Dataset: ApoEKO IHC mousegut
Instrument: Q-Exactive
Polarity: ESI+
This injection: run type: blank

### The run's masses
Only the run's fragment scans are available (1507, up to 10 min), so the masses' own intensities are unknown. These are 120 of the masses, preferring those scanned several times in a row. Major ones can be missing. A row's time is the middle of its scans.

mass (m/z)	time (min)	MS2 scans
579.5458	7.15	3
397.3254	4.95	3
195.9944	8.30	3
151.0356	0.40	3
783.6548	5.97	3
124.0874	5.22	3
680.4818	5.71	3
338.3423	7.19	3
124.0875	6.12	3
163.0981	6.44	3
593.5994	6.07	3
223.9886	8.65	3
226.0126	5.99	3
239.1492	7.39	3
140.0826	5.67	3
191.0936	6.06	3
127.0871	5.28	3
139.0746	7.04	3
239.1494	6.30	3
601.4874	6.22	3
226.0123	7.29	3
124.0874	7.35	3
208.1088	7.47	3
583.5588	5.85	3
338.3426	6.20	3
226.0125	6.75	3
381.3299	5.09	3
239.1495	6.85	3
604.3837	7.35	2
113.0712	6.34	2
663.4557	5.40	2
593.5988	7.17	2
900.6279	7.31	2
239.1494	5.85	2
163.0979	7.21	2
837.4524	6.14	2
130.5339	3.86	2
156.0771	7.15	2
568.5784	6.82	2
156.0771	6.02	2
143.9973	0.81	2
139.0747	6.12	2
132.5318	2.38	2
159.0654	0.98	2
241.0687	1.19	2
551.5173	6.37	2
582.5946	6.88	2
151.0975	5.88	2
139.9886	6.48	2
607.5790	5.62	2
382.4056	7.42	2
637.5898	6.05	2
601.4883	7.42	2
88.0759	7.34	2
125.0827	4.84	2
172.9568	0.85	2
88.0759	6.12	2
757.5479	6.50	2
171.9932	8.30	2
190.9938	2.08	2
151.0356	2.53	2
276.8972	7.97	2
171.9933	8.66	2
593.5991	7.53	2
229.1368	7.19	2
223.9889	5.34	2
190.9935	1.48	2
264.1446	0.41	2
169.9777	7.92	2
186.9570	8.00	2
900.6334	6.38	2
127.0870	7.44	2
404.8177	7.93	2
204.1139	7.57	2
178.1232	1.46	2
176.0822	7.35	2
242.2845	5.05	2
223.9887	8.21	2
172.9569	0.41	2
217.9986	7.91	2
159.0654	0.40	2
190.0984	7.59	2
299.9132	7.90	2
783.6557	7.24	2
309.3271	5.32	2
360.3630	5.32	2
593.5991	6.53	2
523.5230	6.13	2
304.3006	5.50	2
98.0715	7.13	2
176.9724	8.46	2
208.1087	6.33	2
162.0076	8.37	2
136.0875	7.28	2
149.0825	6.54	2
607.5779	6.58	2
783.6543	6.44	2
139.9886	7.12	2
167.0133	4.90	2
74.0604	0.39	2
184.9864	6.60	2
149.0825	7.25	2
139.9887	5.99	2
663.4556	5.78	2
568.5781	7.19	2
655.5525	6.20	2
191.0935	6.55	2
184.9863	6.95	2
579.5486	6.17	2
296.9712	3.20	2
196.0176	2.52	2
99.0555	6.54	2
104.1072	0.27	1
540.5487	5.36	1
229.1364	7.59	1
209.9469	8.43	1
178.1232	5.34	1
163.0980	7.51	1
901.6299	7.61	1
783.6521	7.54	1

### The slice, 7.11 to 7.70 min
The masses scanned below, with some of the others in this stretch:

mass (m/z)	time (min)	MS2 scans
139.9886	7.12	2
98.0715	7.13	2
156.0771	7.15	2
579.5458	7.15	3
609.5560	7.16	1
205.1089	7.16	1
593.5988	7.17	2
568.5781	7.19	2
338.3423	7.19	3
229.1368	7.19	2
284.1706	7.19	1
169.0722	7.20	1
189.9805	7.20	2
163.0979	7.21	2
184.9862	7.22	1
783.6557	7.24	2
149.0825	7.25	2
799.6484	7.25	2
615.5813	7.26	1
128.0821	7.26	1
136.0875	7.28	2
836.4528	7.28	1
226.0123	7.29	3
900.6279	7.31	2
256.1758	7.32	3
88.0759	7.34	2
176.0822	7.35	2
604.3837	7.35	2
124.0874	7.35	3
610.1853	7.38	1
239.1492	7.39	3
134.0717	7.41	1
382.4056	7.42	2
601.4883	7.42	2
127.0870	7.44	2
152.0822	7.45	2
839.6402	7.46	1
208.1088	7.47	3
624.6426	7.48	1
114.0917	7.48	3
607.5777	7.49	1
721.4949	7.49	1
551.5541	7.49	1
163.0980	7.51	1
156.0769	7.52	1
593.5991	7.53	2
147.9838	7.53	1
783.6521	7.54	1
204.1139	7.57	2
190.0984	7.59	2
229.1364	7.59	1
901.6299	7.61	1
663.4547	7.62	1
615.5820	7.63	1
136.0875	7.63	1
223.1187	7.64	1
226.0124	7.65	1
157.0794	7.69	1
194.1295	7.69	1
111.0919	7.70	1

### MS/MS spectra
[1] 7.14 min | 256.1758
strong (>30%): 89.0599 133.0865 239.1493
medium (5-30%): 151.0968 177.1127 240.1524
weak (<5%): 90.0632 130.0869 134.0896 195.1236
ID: [M+NH4]+ of C10H22O6: pentaethylene glycol, OCCOCCOCCOCCOCCO. Class: Organooxygen compounds.
Chance of each structure for C10H22O6 [M+NH4]+:
pentaethylene glycol, OCCOCCOCCOCCOCCO: 0.91
none of these: 0.09
Fragment ions:
89.0599 = C4H9O2+ (*CCOCCO)
133.0865 = C6H13O3+ (*CCOCCOCCO)
151.0968 = C6H15O4+ (*OCCOCCOCCO)
177.1127 = C8H17O4+ (*CCOCCOCCOCCO)
195.1236 = C8H19O5+ (*OCCOCCOCCOCCO)
239.1493 = C10H23O6+ (NH3 lost)

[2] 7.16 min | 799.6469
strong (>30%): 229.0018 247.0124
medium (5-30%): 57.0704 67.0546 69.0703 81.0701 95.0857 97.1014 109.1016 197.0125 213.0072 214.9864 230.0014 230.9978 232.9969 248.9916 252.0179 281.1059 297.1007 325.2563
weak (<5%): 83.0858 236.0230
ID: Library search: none. Formula: undetermined.

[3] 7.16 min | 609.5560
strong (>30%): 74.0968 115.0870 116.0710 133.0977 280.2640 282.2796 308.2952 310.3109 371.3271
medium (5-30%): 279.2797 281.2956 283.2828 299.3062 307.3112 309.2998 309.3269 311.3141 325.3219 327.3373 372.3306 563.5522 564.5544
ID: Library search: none. Candidate ion formulas, none certain: C37H73N2O4+ 0.64. The first would be C37H72N2O4 as [M+H]+. If C37H73N2O4+: assigned product ions: 563.5522 C36H71N2O2+, 371.3271 C21H43N2O3+, 327.3373 C20H43N2O+, 325.3219 C20H41N2O+, 310.3109 C20H40NO+, 309.3269 C20H41N2+, 308.2952 C20H38NO+, 307.3112 C20H39N2+, 299.3062 C18H39N2O+, 282.2796 C18H36NO+, 281.2956 C18H37N2+, 280.2640 C18H34NO+, 279.2797 C18H35N2+, 133.0977 C5H13N2O2+, 116.0710 C5H10NO2+, 115.0870 C5H11N2O+, 74.0968 C4H12N+. Mass differences fit CH2O2 to 563.5522.

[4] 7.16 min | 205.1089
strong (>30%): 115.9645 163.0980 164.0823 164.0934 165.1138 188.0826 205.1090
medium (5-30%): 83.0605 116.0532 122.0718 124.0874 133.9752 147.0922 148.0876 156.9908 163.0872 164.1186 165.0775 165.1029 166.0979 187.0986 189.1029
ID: Precursor ion composition C10H13N4O+; no structure assigned.
Fragment ions:
83.0605 = C4H7N2+
122.0718 = C6H8N3+ (C4H5NO lost)
124.0874 = C6H10N3+ (C4H3NO lost)
147.0922 = C9H11N2+ (CH2N2O lost)
148.0876 = C8H10N3+ (C2H3NO lost)
163.0872 = C9H11N2O+ (CH2N2 lost)
163.0980 = C8H11N4+ (C2H2O lost)
164.0823 = C8H10N3O+ (C2H3N lost)
165.0775 = C7H9N4O+ (C3H4 lost)
165.1029 = C9H13N2O+ (CN2 lost)
166.0979 = C8H12N3O+ (C2HN lost)
187.0986 = C10H11N4+ (H2O lost)
188.0826 = C10H10N3O+ (NH3 lost)
205.1090 = C10H13N4O+ precursor

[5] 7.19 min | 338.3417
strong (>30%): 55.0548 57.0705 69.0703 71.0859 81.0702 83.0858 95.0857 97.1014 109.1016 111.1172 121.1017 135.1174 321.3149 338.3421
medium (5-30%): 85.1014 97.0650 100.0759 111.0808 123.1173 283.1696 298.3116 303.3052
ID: Likely formula C22H43NO ([M+H]+, ion C22H44NO+). Class: Fatty Acyls.
Fragment ions:
55.0548 = C4H7+
57.0705 = C4H9+
69.0703 = C5H9+
71.0859 = C5H11+
81.0702 = C6H9+
83.0858 = C6H11+
85.1014 = C6H13+
95.0857 = C7H11+
97.0650 = C6H9O+
97.1014 = C7H13+
100.0759 = C5H10NO+
109.1016 = C8H13+
111.0808 = C7H11O+
111.1172 = C8H15+
121.1017 = C9H13+
123.1173 = C9H15+
135.1174 = C10H15+
298.3116 = C19H40NO+ (C3H4 lost)
303.3052 = C22H39+ (H2O + NH3 lost)
338.3421 = C22H44NO+ precursor

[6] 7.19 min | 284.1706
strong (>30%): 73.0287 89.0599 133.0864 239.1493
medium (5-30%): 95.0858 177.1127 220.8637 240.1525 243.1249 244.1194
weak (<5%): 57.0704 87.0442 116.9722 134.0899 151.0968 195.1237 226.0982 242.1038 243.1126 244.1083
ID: Likely formula C11H22O7 ([M+NH4]+, ion C11H26NO7+).
Chance of each structure for C11H22O7 [M+NH4]+:
O=COCCOCCOCCOCCOCCO (in silico): 0.18
none of these: 0.82
Fragment ions:
73.0287 = C3H5O2+
87.0442 = C4H7O2+
89.0599 = C4H9O2+
95.0858 = C7H11+
133.0864 = C6H13O3+
177.1127 = C8H17O4+
239.1493 = C10H23O6+ (CH3NO lost)

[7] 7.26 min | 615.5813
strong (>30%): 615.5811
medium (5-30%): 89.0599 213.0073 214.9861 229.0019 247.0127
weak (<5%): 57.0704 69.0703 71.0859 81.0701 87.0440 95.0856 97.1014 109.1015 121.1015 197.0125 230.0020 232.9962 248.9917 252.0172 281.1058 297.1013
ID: Ion formula C38H76N2NaO2+; adduct and structure open. This ion alone may not settle the call.

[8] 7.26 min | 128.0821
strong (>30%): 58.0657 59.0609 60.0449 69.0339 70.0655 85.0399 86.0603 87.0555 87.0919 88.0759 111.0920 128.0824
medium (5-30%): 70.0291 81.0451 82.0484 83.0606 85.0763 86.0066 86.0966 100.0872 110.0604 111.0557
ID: Ion formula C5H10N3O+; adduct and structure open.
Fragment ions:
58.0657 = C3H8N+ (C2H2N2O lost)
59.0609 = C2H7N2+ (C3H3NO lost)
60.0449 = C2H6NO+ (C3H4N2 lost)
69.0339 = C4H5O+ (CH5N3 lost)
70.0291 = C3H4NO+ (C2H6N2 lost)
70.0655 = C4H8N+ (CH2N2O lost)
81.0451 = C4H5N2+ (CH5NO lost)
83.0606 = C4H7N2+ (CH3NO lost)
85.0399 = C3H5N2O+ (C2H5N lost)
85.0763 = C4H9N2+ (HNCO lost)
86.0603 = C4H8NO+ (CH2N2 lost)
87.0555 = C3H7N2O+ (C2H3N lost)
88.0759 = C4H10NO+ (CN2 lost)
100.0872 = C4H10N3+ (CO lost)
111.0557 = C5H7N2O+ (NH3 lost)
128.0824 = C5H10N3O+ precursor

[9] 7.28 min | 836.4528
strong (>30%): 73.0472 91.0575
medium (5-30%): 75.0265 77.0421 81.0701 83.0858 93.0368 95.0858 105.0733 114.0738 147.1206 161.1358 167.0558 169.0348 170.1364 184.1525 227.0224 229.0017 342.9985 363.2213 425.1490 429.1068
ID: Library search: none. Formula: undetermined.

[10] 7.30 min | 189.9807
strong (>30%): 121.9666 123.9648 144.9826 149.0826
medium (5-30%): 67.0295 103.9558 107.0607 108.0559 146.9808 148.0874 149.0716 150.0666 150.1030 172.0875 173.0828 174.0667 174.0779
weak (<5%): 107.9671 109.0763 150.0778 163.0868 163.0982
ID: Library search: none. Formula: undetermined.

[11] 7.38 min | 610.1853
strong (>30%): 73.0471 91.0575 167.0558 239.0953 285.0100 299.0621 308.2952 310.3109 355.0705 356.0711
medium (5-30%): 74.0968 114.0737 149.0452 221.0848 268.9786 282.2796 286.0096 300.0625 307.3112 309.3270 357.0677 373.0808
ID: Reads as siloxane background ion.

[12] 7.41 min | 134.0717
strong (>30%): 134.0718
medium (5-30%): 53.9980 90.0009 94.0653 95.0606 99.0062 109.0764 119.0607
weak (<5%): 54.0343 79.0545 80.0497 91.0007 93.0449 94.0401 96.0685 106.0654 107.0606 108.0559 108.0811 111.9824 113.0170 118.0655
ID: Ion formula probably C7H8N3+.

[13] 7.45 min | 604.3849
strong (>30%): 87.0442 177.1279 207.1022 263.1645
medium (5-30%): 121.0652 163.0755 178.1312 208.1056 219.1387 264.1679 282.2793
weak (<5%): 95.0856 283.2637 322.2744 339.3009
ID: Likely Cc1cc(CCC(=O)OCCOCCOCCOC(=O)CCc2cc(C)c(O)c(C(C)(C)C)c2)cc(C(C)(C)C)c1O (C34H50O8, [M+NH4]+).
Chance of each structure for C34H50O8 [M+NH4]+:
Cc1cc(CCC(=O)OCCOCCOCCOC(=O)CCc2cc(C)c(O)c(C(C)(C)C)c2)cc(C(C)(C)C)c1O: 0.85
none of these: 0.15
Fragment ions:
87.0442 = C4H7O2+
95.0856 = C7H11+
121.0652 = C8H9O+
163.0755 = C10H11O2+
177.1279 = C12H17O+ (*Cc1cc(C)c(O)c(C(C)(C)C)c1)
207.1022 = C12H15O3+
219.1387 = C14H19O2+ (*C(=O)CCc1cc(C)c(O)c(C(C)(C)C)c1)
263.1645 = C16H23O3+ (*CCOC(=O)CCc1cc(C)c(O)c(C(C)(C)C)c1)
282.2793 = C18H36NO+
283.2637 = C18H35O2+
322.2744 = C20H36NO2+

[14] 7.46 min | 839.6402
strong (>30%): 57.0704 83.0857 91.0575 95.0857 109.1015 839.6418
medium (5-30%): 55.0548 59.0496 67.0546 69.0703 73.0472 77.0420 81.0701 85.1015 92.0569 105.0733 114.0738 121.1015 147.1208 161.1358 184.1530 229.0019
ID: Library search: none. Formula: undetermined.

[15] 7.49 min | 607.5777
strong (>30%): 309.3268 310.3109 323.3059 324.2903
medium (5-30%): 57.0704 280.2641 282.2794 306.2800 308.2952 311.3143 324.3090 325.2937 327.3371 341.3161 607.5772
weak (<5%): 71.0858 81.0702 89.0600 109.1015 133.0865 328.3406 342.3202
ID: Likely formula C38H74N2O3 ([M+H]+, ion C38H75N2O3+). Class: Fatty Acyls.
Fragment ions:
57.0704 = C4H9+
71.0858 = C5H11+
81.0702 = C6H9+
280.2641 = C18H34NO+
282.2794 = C18H36NO+
306.2800 = C20H36NO+
308.2952 = C20H38NO+
309.3268 = C20H41N2+
310.3109 = C20H40NO+
323.3059 = C20H39N2O+
324.2903 = C20H38NO2+
327.3371 = C20H43N2O+
607.5772 = C38H75N2O3+ precursor

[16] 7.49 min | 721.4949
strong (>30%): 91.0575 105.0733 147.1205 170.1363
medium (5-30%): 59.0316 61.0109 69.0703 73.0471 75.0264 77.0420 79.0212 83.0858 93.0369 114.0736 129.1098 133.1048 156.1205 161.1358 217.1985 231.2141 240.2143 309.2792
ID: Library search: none. Formula: undetermined.

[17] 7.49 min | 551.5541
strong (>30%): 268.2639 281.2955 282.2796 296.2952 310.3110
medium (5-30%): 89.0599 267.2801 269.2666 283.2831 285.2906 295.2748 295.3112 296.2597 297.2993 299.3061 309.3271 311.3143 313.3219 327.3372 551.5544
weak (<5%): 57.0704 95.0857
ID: Tentatively N-[2-(hexadecanoylamino)ethyl]heptadecanamide, CCCCCCCCCCCCCCCCC(=O)NCCNC(=O)CCCCCCCCCCCCCCC or a related isomer (C35H70N2O2, [M+H]+).
Fragment ions:
57.0704 = C4H9+
95.0857 = C7H11+
267.2801 = C17H35N2+
268.2639 = C17H34NO+
281.2955 = C18H37N2+
282.2796 = C18H36NO+
285.2906 = C17H37N2O+
295.2748 = C18H35N2O+
295.3112 = C19H39N2+
296.2597 = C18H34NO2+
296.2952 = C19H38NO+
299.3061 = C18H39N2O+
309.3271 = C20H41N2+
310.3110 = C20H40NO+
313.3219 = C19H41N2O+
327.3372 = C20H43N2O+
551.5544 = C35H71N2O2+ precursor

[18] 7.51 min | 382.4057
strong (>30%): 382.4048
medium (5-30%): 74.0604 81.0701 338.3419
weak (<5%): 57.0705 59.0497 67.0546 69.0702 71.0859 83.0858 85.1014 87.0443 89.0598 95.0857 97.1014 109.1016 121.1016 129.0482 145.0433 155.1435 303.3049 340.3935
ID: Likely formula C25H51NO ([M+H]+, ion C25H52NO+).
Fragment ions:
57.0705 = C4H9+
59.0497 = C3H7O+
67.0546 = C5H7+
69.0702 = C5H9+
71.0859 = C5H11+
74.0604 = C3H8NO+
81.0701 = C6H9+
83.0858 = C6H11+
85.1014 = C6H13+
95.0857 = C7H11+
97.1014 = C7H13+
109.1016 = C8H13+
121.1016 = C9H13+
155.1435 = C10H19O+
338.3419 = C22H44NO+ (C3H8 lost)
382.4048 = C25H52NO+ precursor

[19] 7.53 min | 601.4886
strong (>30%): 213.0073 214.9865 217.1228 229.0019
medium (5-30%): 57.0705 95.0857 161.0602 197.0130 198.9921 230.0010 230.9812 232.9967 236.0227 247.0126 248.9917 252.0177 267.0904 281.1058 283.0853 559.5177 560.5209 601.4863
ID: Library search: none. Formula: undetermined.

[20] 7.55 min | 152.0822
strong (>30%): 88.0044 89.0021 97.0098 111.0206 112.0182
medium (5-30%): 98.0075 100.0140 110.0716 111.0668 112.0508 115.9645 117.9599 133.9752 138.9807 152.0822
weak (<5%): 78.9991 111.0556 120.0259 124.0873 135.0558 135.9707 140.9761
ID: Ion formula C7H10N3O+; adduct and structure open. A better scan would help confirm this. Much of the strong signal is not assigned to this ion.

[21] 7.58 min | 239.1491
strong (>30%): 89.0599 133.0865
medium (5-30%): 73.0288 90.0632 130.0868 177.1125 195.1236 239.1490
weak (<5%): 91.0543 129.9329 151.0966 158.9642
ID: Likely pentaethylene glycol, OCCOCCOCCOCCOCCO (C10H22O6, [M+H]+). Class: Organooxygen compounds.
Chance of each structure for C10H22O6 [M+H]+:
pentaethylene glycol, OCCOCCOCCOCCOCCO: 0.86
none of these: 0.14
Fragment ions:
73.0288 = C3H5O2+
89.0599 = C4H9O2+ (*CCOCCO)
91.0543 = C7H7+
133.0865 = C6H13O3+ (*CCOCCOCCO)
177.1125 = C8H17O4+ (*CCOCCOCCOCCO)
195.1236 = C8H19O5+ (C2H4O lost)
239.1490 = C10H23O6+ precursor

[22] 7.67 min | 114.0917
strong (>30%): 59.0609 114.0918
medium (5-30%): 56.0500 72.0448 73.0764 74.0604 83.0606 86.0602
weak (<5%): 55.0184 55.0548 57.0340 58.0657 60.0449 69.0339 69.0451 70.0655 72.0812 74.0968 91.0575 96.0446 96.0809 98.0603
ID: Likely formula C6H11NO ([M+H]+, ion C6H12NO+).

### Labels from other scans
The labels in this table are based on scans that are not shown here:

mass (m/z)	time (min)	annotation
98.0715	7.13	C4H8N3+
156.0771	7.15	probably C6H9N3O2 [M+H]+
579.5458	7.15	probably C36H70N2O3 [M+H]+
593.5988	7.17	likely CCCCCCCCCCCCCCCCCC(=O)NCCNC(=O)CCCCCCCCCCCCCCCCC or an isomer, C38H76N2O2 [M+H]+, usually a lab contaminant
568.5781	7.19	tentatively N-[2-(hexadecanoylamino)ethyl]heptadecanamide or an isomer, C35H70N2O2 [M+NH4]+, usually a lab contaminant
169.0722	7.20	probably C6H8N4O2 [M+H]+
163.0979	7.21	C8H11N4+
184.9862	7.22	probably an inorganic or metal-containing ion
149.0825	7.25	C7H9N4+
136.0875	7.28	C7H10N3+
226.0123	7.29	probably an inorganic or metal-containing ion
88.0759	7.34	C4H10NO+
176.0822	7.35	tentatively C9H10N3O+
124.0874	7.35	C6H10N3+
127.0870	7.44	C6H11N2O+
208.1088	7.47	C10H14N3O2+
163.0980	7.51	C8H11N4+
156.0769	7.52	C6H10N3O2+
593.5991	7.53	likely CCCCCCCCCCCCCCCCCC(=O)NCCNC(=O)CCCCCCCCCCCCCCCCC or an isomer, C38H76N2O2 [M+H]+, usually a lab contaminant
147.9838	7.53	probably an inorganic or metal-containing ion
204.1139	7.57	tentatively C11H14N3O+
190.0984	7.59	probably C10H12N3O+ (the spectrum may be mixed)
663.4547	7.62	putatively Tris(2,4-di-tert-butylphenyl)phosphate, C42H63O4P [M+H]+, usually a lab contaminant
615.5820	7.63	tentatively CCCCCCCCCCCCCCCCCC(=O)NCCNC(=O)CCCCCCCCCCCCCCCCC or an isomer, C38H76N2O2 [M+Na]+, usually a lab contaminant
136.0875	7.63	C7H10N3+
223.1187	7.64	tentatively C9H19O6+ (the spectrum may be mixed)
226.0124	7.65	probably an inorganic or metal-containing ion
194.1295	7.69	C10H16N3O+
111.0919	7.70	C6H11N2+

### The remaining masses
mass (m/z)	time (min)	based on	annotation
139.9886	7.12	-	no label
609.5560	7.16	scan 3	no label
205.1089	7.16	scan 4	C10H13N4O+
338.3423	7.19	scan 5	probably C22H43NO [M+H]+
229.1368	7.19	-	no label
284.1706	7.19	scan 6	probably C11H22O7 [M+NH4]+
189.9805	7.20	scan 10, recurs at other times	no label (perhaps background, or a peak's tail)
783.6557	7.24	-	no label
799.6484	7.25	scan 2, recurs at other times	no label (perhaps background, or a peak's tail)
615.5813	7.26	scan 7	probably C38H76N2NaO2+
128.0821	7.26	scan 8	C5H10N3O+
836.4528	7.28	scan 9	no label
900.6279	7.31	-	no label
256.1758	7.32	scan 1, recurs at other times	pentaethylene glycol, C10H22O6 [M+NH4]+, usually a lab contaminant (perhaps background, or a peak's tail)
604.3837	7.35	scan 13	likely Cc1cc(CCC(=O)OCCOCCOCCOC(=O)CCc2cc(C)c(O)c(C(C)(C)C)c2)cc(C(C)(C)C)c1O, C34H50O8 [M+NH4]+, usually a lab contaminant
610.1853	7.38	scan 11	probably a siloxane background ion
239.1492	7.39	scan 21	likely pentaethylene glycol, C10H22O6 [M+H]+, usually a lab contaminant
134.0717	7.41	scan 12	tentatively C7H8N3+
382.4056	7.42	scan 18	probably C25H51NO [M+H]+
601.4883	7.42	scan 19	no label
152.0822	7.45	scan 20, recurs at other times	probably C7H10N3O+ (the spectrum may be mixed) (perhaps background, or a peak's tail)
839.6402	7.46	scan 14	no label
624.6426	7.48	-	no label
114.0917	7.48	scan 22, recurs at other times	probably C6H11NO [M+H]+ (perhaps background, or a peak's tail)
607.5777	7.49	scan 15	probably C38H74N2O3 [M+H]+
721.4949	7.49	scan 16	no label
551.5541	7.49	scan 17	tentatively N-[2-(hexadecanoylamino)ethyl]heptadecanamide or an isomer, C35H70N2O2 [M+H]+, usually a lab contaminant
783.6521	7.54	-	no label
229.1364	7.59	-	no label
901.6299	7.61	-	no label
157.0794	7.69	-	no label